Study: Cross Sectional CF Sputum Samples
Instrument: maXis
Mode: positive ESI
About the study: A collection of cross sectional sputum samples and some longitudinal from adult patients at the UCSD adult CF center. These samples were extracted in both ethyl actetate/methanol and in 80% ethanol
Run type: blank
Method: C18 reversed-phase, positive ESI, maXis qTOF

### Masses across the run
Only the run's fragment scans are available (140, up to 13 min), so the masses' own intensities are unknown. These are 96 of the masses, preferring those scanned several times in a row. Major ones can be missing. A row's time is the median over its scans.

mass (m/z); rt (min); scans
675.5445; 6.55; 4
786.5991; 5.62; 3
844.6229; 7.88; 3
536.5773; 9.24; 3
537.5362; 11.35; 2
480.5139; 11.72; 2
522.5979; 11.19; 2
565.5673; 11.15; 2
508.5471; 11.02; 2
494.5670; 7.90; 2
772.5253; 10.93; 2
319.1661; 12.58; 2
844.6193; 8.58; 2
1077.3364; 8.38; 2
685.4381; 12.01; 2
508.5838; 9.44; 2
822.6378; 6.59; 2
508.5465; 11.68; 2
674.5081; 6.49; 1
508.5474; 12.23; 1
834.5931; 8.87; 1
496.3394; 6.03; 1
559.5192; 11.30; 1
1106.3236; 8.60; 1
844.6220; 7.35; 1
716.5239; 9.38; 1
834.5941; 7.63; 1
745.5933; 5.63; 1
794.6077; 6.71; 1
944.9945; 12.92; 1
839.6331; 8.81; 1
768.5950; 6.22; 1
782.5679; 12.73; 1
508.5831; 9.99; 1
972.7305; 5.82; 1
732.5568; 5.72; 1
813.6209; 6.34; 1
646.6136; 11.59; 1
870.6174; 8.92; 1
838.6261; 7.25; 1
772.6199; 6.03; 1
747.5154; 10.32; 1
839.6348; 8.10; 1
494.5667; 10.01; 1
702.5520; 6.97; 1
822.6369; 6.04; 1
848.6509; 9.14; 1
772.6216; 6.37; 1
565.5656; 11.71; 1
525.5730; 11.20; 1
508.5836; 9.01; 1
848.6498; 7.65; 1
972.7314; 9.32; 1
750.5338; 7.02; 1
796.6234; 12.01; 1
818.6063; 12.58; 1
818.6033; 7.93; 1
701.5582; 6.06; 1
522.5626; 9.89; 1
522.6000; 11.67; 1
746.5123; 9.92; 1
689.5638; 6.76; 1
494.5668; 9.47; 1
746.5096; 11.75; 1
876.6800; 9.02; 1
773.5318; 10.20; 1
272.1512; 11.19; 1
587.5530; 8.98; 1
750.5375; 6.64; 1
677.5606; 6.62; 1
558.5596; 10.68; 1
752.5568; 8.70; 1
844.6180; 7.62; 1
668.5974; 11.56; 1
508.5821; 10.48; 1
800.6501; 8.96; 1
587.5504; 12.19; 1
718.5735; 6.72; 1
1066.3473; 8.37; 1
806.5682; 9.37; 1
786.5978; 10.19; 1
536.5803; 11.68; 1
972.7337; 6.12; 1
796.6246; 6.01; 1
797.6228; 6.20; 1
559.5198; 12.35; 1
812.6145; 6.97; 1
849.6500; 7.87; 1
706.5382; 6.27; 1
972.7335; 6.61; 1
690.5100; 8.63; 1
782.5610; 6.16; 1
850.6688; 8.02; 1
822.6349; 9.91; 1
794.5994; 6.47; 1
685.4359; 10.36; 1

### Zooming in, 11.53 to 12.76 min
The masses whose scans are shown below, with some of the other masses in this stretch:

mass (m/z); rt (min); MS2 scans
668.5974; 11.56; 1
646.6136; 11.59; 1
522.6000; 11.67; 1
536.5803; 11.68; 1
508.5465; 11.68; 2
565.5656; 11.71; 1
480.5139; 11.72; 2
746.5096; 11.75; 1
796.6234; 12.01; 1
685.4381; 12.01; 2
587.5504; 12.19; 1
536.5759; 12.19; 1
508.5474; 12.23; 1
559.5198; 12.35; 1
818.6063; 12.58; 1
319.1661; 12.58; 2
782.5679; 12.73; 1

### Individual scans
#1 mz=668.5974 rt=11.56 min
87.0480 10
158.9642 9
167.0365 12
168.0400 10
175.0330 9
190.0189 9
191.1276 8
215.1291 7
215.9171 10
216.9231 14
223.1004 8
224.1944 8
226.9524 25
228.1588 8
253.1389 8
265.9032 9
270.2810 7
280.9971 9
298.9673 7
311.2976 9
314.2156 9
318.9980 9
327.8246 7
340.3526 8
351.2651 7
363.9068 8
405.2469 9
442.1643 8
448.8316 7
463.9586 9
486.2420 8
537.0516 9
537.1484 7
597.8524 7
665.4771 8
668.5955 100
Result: Ion formula C42H79NNaO3+; adduct and structure open. Another ion of the same compound would help confirm this.

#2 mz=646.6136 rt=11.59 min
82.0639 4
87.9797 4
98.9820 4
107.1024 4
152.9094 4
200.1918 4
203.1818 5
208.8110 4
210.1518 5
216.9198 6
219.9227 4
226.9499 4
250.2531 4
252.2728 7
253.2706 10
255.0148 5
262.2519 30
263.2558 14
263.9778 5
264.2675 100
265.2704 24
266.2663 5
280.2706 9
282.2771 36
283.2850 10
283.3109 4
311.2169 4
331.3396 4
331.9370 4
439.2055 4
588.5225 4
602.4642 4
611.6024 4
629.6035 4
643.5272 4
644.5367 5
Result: The fragments point to ceramide: Cer 18:1;O2/24:2, C42H79NO3, [M+H]+. Double-bond positions are not determined.
Peaks: 282.2771 = C18H36NO+; 264.2675 = C18H34N+; 262.2519 = C18H32N+; 250.2531 = C17H32N+

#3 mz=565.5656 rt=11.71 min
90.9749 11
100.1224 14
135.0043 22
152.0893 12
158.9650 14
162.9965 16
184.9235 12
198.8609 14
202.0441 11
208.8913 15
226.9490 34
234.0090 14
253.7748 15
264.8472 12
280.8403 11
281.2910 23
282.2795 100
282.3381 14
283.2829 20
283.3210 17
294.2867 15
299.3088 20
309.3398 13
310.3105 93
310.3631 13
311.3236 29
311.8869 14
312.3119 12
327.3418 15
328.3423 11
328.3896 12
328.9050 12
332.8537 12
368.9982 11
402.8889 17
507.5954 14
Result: Best ion formula, uncertain: C36H73N2O2+. Some main peaks are unassigned, so the spectrum may be mixed.

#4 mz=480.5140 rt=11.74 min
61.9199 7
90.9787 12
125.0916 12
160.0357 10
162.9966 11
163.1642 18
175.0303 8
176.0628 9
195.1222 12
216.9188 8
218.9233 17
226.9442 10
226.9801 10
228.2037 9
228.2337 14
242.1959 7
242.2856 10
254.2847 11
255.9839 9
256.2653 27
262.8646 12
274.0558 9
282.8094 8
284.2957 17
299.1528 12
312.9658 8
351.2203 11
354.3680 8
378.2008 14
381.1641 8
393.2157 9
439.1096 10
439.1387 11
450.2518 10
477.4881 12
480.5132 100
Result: Best ion formula, uncertain: C32H66NO+.

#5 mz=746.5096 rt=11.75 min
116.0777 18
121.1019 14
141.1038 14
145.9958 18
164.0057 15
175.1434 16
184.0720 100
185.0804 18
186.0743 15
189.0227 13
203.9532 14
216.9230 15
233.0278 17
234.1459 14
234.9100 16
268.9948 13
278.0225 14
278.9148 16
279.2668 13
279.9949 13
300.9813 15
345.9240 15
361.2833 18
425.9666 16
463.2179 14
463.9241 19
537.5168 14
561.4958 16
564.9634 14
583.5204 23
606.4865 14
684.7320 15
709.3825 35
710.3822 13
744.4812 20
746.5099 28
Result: Best ion formula, uncertain: C43H73NO7P+.

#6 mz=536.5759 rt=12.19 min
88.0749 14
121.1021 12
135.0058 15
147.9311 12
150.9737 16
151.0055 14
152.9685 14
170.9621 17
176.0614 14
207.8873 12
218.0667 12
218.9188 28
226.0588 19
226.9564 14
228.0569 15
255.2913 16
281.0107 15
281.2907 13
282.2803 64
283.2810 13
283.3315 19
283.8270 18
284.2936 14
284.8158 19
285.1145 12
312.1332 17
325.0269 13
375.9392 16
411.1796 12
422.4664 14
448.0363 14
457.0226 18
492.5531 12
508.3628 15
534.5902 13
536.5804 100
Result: Best ion formula, uncertain: C36H74NO+. Some main peaks are unassigned, so the spectrum may be mixed.

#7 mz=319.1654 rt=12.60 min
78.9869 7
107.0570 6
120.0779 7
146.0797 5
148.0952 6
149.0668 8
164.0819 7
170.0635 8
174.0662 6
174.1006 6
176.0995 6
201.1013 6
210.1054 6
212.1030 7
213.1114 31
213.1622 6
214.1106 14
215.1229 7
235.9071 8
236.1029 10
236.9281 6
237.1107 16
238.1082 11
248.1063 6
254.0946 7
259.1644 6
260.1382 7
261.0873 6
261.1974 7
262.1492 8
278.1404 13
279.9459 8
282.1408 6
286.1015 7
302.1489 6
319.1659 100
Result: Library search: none. Formula candidates: C17H23N2O4+, score 0.23.

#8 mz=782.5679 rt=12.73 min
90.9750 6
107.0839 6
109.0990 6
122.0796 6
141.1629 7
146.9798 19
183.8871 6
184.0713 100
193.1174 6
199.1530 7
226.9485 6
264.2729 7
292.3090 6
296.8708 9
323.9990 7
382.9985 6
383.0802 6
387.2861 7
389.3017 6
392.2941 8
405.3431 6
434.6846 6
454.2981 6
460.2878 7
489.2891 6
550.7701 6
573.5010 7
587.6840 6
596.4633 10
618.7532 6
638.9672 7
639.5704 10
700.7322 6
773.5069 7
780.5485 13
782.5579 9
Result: Best ion formula, uncertain: C44H81NO8P+.

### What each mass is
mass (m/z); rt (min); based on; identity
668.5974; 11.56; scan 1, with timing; probably [M+Na]+ of the molecule that gives 646.6136 (Cer 18:1;O2/24:2)
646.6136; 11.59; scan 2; Cer 18:1;O2/24:2, C42H79NO3 [M+H]+
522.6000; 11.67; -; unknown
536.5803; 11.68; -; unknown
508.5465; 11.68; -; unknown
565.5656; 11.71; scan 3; tentatively C36H73N2O2+ (the spectrum may be mixed)
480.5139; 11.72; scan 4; tentatively C32H66NO+
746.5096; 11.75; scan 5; tentatively C43H73NO7P+
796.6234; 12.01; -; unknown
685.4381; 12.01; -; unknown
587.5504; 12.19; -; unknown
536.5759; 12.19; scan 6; tentatively C36H74NO+ (the spectrum may be mixed)
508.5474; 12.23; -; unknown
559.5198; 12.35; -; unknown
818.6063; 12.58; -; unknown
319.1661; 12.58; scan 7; unknown
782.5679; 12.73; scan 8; tentatively C44H81NO8P+

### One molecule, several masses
- At 11.59 min, 2 masses probably come from one molecule, Cer 18:1;O2/24:2 (C42H79NO3): 646.6136 [M+H]+ and 668.5974 [M+Na]+.